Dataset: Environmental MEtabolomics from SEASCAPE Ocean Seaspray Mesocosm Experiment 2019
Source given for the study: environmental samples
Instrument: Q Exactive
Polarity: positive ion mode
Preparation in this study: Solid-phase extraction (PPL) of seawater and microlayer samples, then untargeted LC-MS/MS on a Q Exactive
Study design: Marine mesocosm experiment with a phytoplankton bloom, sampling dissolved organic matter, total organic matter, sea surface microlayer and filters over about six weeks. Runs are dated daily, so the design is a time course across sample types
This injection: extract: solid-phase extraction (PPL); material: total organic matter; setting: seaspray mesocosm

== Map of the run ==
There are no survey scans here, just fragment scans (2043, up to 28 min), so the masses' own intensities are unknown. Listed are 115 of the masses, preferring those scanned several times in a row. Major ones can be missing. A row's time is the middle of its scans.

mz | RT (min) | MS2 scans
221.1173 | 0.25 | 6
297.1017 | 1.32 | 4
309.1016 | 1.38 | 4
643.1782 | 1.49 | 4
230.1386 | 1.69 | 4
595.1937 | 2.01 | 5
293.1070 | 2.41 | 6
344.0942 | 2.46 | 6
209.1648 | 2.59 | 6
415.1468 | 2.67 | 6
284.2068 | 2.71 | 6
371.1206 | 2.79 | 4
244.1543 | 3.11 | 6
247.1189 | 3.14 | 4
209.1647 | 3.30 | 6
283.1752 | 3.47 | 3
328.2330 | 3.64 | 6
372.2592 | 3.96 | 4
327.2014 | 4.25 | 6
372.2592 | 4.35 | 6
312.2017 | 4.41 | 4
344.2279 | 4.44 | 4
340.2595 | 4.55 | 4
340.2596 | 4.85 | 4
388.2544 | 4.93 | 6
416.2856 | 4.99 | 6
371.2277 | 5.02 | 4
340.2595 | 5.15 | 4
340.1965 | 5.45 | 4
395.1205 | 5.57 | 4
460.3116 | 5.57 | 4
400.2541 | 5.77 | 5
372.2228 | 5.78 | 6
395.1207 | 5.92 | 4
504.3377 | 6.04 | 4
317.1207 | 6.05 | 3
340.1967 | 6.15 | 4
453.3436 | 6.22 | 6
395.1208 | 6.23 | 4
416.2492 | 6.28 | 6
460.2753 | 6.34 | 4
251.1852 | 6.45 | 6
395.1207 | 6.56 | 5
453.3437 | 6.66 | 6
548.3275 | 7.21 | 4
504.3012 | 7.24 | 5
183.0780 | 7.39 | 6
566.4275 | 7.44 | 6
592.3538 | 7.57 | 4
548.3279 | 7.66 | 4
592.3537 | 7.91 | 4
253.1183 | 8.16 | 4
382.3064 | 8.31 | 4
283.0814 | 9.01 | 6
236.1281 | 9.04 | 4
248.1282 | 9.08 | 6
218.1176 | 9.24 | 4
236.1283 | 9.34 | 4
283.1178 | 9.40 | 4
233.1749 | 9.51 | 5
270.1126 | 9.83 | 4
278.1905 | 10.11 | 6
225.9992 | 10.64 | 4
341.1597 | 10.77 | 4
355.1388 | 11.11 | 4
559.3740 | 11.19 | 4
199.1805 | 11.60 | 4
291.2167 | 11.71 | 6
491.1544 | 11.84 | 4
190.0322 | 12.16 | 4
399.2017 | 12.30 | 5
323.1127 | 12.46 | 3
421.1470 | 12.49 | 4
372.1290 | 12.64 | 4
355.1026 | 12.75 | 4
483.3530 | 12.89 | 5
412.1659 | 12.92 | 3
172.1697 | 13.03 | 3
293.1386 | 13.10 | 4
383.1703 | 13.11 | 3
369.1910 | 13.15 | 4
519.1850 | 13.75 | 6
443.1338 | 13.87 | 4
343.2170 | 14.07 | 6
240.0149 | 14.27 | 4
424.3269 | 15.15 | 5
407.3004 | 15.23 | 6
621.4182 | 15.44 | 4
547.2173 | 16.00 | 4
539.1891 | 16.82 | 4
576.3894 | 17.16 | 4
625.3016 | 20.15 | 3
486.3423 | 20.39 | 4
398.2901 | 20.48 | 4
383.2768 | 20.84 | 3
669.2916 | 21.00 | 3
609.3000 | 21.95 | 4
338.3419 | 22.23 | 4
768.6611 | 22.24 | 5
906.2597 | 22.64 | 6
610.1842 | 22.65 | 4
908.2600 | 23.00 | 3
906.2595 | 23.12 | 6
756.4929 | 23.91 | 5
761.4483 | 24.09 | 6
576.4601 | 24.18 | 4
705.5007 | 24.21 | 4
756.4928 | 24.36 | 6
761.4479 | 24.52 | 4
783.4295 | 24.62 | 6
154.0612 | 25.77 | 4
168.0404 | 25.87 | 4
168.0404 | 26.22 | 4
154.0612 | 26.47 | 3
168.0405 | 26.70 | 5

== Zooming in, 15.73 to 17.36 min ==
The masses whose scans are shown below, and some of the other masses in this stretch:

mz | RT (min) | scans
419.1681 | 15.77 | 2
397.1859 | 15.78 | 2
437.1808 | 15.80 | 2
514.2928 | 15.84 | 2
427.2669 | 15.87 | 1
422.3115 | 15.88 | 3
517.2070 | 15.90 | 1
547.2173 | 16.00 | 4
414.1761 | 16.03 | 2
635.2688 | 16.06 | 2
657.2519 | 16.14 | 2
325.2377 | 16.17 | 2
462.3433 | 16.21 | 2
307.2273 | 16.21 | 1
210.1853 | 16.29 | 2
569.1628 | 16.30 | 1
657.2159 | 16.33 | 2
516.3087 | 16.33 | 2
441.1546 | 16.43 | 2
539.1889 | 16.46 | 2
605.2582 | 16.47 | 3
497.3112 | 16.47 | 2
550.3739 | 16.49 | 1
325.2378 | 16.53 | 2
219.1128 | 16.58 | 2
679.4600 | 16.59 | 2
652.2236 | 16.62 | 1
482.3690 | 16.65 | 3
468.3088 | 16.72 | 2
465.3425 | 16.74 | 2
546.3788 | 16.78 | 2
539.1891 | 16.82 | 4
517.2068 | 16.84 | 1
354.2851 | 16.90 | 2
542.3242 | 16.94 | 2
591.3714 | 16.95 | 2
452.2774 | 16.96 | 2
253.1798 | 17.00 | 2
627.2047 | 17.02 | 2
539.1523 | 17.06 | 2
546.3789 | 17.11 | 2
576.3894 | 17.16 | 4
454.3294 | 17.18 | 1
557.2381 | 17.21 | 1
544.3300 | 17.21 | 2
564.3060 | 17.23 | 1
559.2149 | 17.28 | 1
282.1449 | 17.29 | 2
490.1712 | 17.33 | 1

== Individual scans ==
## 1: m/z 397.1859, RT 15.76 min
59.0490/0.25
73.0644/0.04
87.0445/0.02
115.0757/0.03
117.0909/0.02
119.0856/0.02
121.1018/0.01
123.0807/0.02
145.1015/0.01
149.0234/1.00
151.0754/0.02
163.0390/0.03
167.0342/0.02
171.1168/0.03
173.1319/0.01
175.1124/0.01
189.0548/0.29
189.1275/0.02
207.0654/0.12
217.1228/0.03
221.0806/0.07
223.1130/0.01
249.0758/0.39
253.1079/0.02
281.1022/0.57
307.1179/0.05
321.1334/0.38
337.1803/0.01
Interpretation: Ion C20H29O8+, likely [M+H]+ of C20H28O8; structure open. Confidence 0.73.
Peaks:
- 321.1334 C17H21O6+ (loss of C3H8O2)
- 307.1179 C16H19O6+ (loss of C4H10O2)
- 281.1022 C14H17O6+
- 249.0758 C13H13O5+
- 221.0806 C12H13O4+
- 207.0654 C11H11O4+
- 189.0548 C11H9O3+
- 149.0234 C8H5O3+
- 59.0490 C3H7O+

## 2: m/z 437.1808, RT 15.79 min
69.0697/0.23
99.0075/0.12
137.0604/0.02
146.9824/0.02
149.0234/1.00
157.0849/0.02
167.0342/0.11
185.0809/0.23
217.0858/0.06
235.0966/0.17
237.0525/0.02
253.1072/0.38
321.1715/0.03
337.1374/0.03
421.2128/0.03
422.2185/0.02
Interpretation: Composition C22H29O9+; not identified further. Confidence 0.94.
Chance of each structure for C22H28O9 [M+H]+:
- CC(C)(CO)COC(=O)c1ccc(C(=O)OCC(C)(C)COC(=O)C=CC(=O)O)cc1 (in silico) 13%
- something else 87%
Peaks:
- 253.1072 C13H17O5+
- 235.0966 C13H15O4+
- 217.0858 C13H13O3+
- 185.0809 C9H13O4+
- 167.0342 C8H7O4+
- 149.0234 C8H5O3+
- 99.0075 C4H3O3+
- 69.0697 C5H9+

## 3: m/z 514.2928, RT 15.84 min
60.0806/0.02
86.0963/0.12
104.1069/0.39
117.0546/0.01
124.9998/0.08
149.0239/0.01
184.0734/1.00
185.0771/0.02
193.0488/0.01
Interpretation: [M+H]+ of LPC 18:5, C26H44NO7P (rule-based lipid annotation).
Peaks:
- 184.0734 C5H15NO4P+
- 124.9998 C2H6O4P+
- 104.1069 C5H14NO+
- 86.0963 C5H12N+

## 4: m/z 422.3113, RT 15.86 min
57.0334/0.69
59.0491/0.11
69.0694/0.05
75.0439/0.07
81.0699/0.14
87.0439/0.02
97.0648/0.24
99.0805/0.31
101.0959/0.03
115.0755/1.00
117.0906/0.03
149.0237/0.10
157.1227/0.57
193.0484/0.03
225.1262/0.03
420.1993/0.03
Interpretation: Ion C21H44NO7+, likely [M+NH4]+ of C21H40O7; structure open. Confidence 0.92.
Peaks:
- 157.1227 C9H17O2+
- 149.0237 C8H5O3+
- 115.0755 C6H11O2+
- 99.0805 C6H11O+
- 97.0648 C6H9O+
- 81.0699 C6H9+
- 75.0439 C3H7O2+
- 69.0694 C5H9+
- 59.0491 C3H7O+
- 57.0334 C3H5O+

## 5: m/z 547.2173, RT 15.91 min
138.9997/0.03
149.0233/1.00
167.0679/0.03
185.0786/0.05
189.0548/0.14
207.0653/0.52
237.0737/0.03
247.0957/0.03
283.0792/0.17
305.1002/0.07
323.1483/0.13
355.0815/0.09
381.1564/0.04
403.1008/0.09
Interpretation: Ion C28H35O11+, likely [M+H]+ of C28H34O11; structure open. Another ion of the same compound would help confirm this. Confidence 0.90.
Peaks:
- 355.0815 C19H15O7+
- 323.1483 C17H23O6+
- 207.0653 C11H11O4+
- 189.0548 C11H9O3+
- 149.0233 C8H5O3+

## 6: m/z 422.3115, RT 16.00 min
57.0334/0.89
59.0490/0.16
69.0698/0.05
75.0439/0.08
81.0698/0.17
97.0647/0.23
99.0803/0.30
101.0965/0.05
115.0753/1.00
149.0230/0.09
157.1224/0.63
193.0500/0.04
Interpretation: Ion C21H44NO7+, likely [M+NH4]+ of C21H40O7; structure open. Confidence 0.92.
Peaks:
- 157.1224 C9H17O2+
- 149.0230 C8H5O3+
- 115.0753 C6H11O2+
- 101.0965 C6H13O+
- 99.0803 C6H11O+
- 97.0647 C6H9O+
- 81.0698 C6H9+
- 75.0439 C3H7O2+
- 69.0698 C5H9+
- 59.0490 C3H7O+
- 57.0334 C3H5O+

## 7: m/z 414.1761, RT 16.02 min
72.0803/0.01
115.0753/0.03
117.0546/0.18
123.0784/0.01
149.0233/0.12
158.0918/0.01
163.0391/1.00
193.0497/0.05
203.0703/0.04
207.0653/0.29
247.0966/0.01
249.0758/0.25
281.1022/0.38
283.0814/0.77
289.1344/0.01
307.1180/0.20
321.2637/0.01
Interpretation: Ion C19H28NO9+, likely [M+NH4]+ of C19H24O9; structure open. Confidence 0.90.
Peaks:
- 307.1180 C16H19O6+
- 283.0814 C13H15O7+
- 281.1022 C14H17O6+
- 249.0758 C13H13O5+
- 207.0653 C11H11O4+
- 193.0497 C10H9O4+
- 163.0391 C9H7O3+
- 149.0233 C8H5O3+
- 117.0546 C5H9O3+

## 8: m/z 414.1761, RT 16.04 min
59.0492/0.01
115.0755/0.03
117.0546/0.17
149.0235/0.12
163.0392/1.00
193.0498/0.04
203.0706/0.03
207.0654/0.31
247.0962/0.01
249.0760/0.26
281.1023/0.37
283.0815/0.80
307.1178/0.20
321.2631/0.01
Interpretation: Ion C19H28NO9+, likely [M+NH4]+ of C19H24O9; structure open. Confidence 0.90.
Peaks:
- 307.1178 C16H19O6+
- 283.0815 C13H15O7+
- 281.1023 C14H17O6+
- 249.0760 C13H13O5+
- 207.0654 C11H11O4+
- 193.0498 C10H9O4+
- 163.0392 C9H7O3+
- 149.0235 C8H5O3+
- 117.0546 C5H9O3+

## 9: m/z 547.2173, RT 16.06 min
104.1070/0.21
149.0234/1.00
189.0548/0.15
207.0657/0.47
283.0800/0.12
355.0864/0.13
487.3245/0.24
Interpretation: Ion C28H35O11+, likely [M+H]+ of C28H34O11; structure open. Another ion of the same compound would help confirm this. Confidence 0.90.
Peaks:
- 207.0657 C11H11O4+
- 189.0548 C11H9O3+
- 149.0234 C8H5O3+

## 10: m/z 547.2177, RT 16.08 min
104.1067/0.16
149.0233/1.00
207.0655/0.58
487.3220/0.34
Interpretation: Ion C28H35O11+, likely [M+H]+ of C28H34O11; structure open. Another ion of the same compound would help confirm this. Confidence 0.90.
Peaks:
- 207.0655 C11H11O4+
- 149.0233 C8H5O3+

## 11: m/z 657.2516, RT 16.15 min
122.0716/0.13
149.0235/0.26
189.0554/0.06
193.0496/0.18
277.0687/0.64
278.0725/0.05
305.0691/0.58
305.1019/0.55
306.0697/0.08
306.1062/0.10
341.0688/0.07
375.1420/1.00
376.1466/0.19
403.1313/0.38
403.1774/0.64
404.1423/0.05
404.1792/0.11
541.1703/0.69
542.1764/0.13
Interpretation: Ion C32H42NaO13+, likely [M+Na]+ of C32H42O13; structure open. Confidence 0.92.
Peaks:
- 375.1420 C18H24NaO7+
- 341.0688 C9H18NaO12+
- 305.1019 C16H17O6+
- 277.0687 C12H14NaO6+
- 193.0496 C10H9O4+
- 189.0554 C11H9O3+
- 149.0235 C8H5O3+
- 122.0716 C8H10O+•

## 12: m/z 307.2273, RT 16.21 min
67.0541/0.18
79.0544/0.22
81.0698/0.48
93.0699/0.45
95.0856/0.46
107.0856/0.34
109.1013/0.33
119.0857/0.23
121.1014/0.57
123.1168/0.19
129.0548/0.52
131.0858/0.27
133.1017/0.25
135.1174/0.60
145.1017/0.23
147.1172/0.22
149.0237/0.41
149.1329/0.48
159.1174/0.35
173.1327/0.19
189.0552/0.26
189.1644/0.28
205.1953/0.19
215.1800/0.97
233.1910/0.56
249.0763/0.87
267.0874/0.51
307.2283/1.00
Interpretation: Composition C19H31O3+; not identified further. Confidence 1.00.
Peaks:
- 307.2283 precursor
- 215.1800 C16H23+ (loss of C3H8O3)
- 205.1953 C15H25+
- 189.1644 C14H21+
- 173.1327 C13H17+
- 159.1174 C12H15+
- 149.1329 C11H17+
- 147.1172 C11H15+
- 145.1017 C11H13+
- 135.1174 C10H15+
- 133.1017 C10H13+
- 131.0858 C10H11+
- 129.0548 C6H9O3+
- 123.1168 C9H15+
- 121.1014 C9H13+
- 119.0857 C9H11+
- 109.1013 C8H13+
- 107.0856 C8H11+
- 95.0856 C7H11+
- 93.0699 C7H9+
- 81.0698 C6H9+
- 79.0544 C6H7+
- 67.0541 C5H7+

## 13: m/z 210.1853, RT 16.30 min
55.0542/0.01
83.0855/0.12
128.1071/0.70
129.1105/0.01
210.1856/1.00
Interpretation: Composition C13H24NO+; not identified further. Confidence 1.00.
Chance of each structure for C13H23NO [M+H]+:
- N,N-dicyclohexylformamide, O=CN(C1CCCCC1)C1CCCCC1 22%
- N-cyclohexylcyclohexanecarboxamide, O=C(NC1CCCCC1)C1CCCCC1 5%
- something else 73%
Peaks:
- 210.1856 precursor
- 128.1071 C7H14NO+ (loss of C6H10)
- 83.0855 C6H11+

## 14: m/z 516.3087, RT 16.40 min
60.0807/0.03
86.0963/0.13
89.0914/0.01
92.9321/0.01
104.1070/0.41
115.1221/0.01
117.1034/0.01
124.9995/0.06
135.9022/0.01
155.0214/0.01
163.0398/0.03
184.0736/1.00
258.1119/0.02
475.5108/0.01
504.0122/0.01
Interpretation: Fragments are those of a lysophosphatidylcholine. Mass fits LPC 18:4, C26H46NO7P, as [M+H]+.
Peaks:
- 184.0736 C5H15NO4P+
- 124.9995 C2H6O4P+
- 104.1070 C5H14NO+
- 86.0963 C5H12N+

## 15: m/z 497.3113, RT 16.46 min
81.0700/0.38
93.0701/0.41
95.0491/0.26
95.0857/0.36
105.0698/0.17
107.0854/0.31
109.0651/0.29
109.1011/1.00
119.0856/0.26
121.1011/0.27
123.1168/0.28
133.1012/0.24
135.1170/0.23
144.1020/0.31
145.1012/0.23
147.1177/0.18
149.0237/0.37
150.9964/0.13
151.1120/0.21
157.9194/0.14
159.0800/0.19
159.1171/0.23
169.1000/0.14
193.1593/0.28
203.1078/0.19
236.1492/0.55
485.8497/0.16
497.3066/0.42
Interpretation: Composition C27H45O8+; not identified further. Confidence 0.98.
Peaks:
- 497.3066 precursor
- 193.1593 C13H21O+
- 159.1171 C12H15+
- 159.0800 C11H11O+
- 151.1120 C10H15O+
- 149.0237 C8H5O3+
- 147.1177 C11H15+
- 145.1012 C11H13+
- 135.1170 C10H15+
- 133.1012 C10H13+
- 123.1168 C9H15+
- 121.1011 C9H13+
- 119.0856 C9H11+
- 109.1011 C8H13+
- 109.0651 C7H9O+
- 107.0854 C8H11+
- 105.0698 C8H9+
- 95.0857 C7H11+
- 95.0491 C6H7O+
- 93.0701 C7H9+
- 81.0700 C6H9+

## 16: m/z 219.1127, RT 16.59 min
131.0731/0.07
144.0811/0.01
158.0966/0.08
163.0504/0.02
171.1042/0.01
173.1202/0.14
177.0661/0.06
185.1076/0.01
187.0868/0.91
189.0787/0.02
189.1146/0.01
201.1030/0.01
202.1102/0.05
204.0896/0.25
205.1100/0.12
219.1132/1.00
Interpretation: Ion C12H15N2O2+, likely [M+H]+ of C12H14N2O2; structure open. Confidence 0.95.
Chance of each structure for C12H14N2O2 [M+H]+:
- 2,2,4-trimethyl-6-nitro-1H-quinoline, CC1=CC(C)(C)Nc2ccc([N+](=O)[O-])cc21 31%
- 2,2,4-trimethyl-7-nitro-1H-quinoline, CC1=CC(C)(C)Nc2cc([N+](=O)[O-])ccc21 21%
- 1,3,3-trimethyl-2-methylidene-5-nitroindole, C=C1N(C)c2ccc([N+](=O)[O-])cc2C1(C)C 6%
- something else 42%
Peaks:
- 219.1132 precursor
- 204.0896 C11H12N2O2+•
- 187.0868 C11H11N2O+ (loss of CH4O)
- 177.0661 C9H9N2O2+ (loss of C3H6)
- 158.0966 C11H12N+ (loss of CH3NO2)

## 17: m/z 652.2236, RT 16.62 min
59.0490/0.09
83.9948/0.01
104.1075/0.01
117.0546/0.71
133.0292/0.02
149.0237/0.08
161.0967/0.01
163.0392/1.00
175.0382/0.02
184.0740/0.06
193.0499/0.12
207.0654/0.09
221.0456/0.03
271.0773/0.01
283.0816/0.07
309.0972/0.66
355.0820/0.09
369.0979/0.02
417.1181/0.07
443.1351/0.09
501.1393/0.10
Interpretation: Ion C30H38NO15+, likely [M+NH4]+ of C30H34O15; structure open. Confidence 0.99.
Peaks:
- 501.1393 C25H25O11+
- 417.1181 C21H21O9+
- 355.0820 C19H15O7+
- 309.0972 C15H17O7+
- 283.0816 C13H15O7+
- 207.0654 C11H11O4+
- 193.0499 C10H9O4+
- 163.0392 C9H7O3+
- 149.0237 C8H5O3+
- 117.0546 C5H9O3+
- 59.0490 C3H7O+

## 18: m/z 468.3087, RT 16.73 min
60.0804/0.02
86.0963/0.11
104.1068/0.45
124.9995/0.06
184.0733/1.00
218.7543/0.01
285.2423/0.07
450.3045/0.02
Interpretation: LPC 14:0, C22H46NO7P, [M+H]+; lysophosphatidylcholine by its class-specific fragments. The spectrum gives chain length, not branching or attachment site.
Peaks:
- 285.2423 C17H33O3+
- 184.0733 C5H15NO4P+
- 124.9995 C2H6O4P+
- 104.1068 C5H14NO+
- 86.0963 C5H12N+

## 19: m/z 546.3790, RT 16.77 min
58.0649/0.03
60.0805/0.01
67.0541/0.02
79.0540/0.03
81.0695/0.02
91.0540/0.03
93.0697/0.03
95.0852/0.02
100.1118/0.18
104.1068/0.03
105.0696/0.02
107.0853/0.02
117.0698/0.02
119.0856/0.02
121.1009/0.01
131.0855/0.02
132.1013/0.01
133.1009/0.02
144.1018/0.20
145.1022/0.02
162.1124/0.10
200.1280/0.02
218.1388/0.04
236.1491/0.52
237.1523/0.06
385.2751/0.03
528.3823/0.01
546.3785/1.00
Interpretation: lyso-DGTS or lyso-DGTA betaine lipid; LDGTS 22:6; C32H51NO6; [M+H]+.
Peaks:
- 546.3785 precursor
- 236.1491 C10H22NO5+
- 218.1388 C10H20NO4+
- 162.1124 C7H16NO3+
- 144.1018 C7H14NO2+
- 119.0856 C9H11+
- 105.0696 C8H9+
- 100.1118 C6H14N+
- 95.0852 C7H11+
- 93.0697 C7H9+
- 91.0540 C7H7+
- 81.0695 C6H9+
- 79.0540 C6H7+
- 58.0649 C3H8N+

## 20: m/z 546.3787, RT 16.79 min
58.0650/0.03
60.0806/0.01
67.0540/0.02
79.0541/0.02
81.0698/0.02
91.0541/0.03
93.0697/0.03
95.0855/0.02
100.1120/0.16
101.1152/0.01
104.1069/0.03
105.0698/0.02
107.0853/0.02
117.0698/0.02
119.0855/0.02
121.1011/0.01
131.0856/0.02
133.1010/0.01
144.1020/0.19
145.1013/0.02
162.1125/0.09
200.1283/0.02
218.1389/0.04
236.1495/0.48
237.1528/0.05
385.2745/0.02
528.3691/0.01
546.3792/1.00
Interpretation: Lipid: LDGTS 22:6 (C32H51NO6, [M+H]+).
Peaks:
- 546.3792 precursor
- 236.1495 C10H22NO5+
- 218.1389 C10H20NO4+
- 200.1283 C10H18NO3+
- 162.1125 C7H16NO3+
- 144.1020 C7H14NO2+
- 131.0856 C10H11+
- 119.0855 C9H11+
- 105.0698 C8H9+
- 100.1120 C6H14N+
- 95.0855 C7H11+
- 93.0697 C7H9+
- 91.0541 C7H7+
- 81.0698 C6H9+
- 79.0541 C6H7+
- 58.0650 C3H8N+

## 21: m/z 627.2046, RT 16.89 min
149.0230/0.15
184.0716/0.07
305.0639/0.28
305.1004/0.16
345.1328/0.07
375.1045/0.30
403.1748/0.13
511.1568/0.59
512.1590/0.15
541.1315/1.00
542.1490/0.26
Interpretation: Ion C30H36NaO13+, likely [M+Na]+ of C30H36O13; structure open. Confidence 0.93. Likely class: Carboxylic acids and derivatives.
Peaks:
- 541.1315 C25H26NaO12+ (loss of C5H10O)
- 511.1568 C25H28NaO10+
- 403.1748 C22H27O7+
- 375.1045 C17H20NaO8+
- 345.1328 C19H21O6+
- 305.1004 C14H18NaO6+
- 305.0639 C13H14NaO7+
- 149.0230 C8H5O3+

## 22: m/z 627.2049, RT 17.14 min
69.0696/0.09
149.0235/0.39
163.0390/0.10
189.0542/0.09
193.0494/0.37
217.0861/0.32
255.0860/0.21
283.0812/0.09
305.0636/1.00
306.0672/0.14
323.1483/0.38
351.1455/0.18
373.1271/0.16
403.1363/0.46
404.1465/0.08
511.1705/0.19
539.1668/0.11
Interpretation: Ion C30H36NaO13+, likely [M+Na]+ of C30H36O13; structure open. Confidence 0.92. Likely class: Carboxylic acids and derivatives.
Peaks:
- 403.1363 C19H24NaO8+
- 373.1271 C20H21O7+
- 323.1483 C17H23O6+
- 305.0636 C13H14NaO7+
- 283.0812 C13H15O7+
- 255.0860 C12H15O6+
- 217.0861 C13H13O3+
- 193.0494 C10H9O4+
- 189.0542 C11H9O3+
- 163.0390 C9H7O3+
- 149.0235 C8H5O3+
- 69.0696 C5H9+

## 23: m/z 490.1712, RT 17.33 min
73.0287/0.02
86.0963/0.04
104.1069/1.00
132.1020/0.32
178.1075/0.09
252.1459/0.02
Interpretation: Ion formula probably C24H28NO10+. Another ion of the same compound would help confirm this. Confidence 0.70.
Peaks:
- 178.1075 C7H16NO4+

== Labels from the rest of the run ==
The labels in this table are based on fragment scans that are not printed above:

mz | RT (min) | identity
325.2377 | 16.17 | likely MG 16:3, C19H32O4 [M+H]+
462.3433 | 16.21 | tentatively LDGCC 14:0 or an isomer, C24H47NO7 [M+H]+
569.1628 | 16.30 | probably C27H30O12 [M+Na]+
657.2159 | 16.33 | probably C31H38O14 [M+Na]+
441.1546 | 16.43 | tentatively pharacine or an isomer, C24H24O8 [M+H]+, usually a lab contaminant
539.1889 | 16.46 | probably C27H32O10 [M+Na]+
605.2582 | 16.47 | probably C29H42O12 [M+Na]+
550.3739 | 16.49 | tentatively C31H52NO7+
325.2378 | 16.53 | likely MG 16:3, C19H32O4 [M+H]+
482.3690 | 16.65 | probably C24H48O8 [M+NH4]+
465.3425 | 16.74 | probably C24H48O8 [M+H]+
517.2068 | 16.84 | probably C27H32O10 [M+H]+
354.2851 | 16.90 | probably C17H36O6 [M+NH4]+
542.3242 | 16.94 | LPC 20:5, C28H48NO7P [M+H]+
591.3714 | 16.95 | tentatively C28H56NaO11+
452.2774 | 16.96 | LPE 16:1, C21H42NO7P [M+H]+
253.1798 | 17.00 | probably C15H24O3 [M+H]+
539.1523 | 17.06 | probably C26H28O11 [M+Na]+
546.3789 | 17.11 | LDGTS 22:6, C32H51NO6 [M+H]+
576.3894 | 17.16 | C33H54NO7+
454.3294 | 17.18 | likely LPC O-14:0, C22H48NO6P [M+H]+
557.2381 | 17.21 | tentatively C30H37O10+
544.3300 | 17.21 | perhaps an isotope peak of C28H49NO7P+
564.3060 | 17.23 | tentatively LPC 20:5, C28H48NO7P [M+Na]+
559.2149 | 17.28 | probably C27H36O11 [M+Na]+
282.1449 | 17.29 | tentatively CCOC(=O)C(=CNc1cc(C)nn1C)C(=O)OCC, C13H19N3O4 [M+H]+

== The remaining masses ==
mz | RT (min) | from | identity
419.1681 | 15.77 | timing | probably [M+Na]+ of the molecule that gives 397.1859 (C20H28O8)
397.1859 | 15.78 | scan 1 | probably C20H28O8 [M+H]+
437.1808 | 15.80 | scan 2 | C22H29O9+
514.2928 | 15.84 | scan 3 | LPC 18:5, C26H44NO7P [M+H]+
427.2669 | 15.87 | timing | probably [M+Na]+ of the molecule that gives 422.3115 (C21H40O7)
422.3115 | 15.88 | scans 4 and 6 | probably C21H40O7 [M+NH4]+
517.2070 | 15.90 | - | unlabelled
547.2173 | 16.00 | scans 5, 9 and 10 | probably C28H34O11 [M+H]+
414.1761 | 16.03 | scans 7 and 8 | probably C19H24O9 [M+NH4]+
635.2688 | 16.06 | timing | probably [M+H]+ of the molecule that gives 657.2519 (C32H42O13)
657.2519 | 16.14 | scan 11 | probably C32H42O13 [M+Na]+
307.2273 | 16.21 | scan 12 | C19H31O3+
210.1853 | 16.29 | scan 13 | C13H24NO+
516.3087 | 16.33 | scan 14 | LPC 18:4, C26H46NO7P [M+H]+
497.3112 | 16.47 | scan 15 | C27H45O8+
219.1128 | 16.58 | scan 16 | probably C12H14N2O2 [M+H]+
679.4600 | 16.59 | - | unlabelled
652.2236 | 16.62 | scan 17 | probably C30H34O15 [M+NH4]+
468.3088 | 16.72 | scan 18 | LPC 14:0, C22H46NO7P [M+H]+
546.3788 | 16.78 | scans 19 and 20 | LDGTS 22:6, C32H51NO6 [M+H]+
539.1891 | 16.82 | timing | probably [M+Na]+ of the molecule that gives 517.2068 (C27H32O10)
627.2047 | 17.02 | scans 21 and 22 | probably C30H36O13 [M+Na]+
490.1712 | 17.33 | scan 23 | tentatively C24H28NO10+

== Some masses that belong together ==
- At 15.78 min, 2 masses probably come from one molecule, C20H28O8: 397.1859 [M+H]+ and 419.1681 [M+Na]+.
- At 15.88 min, 2 masses probably come from one molecule, C21H40O7: 422.3115 [M+NH4]+ and 427.2669 [M+Na]+.
- At 16.14 min, 2 masses probably come from one molecule, C32H42O13: 657.2519 [M+Na]+ and 635.2688 [M+H]+.
- At 16.84 min, 2 masses probably come from one molecule, C27H32O10: 517.2068 [M+H]+ and 539.1891 [M+Na]+.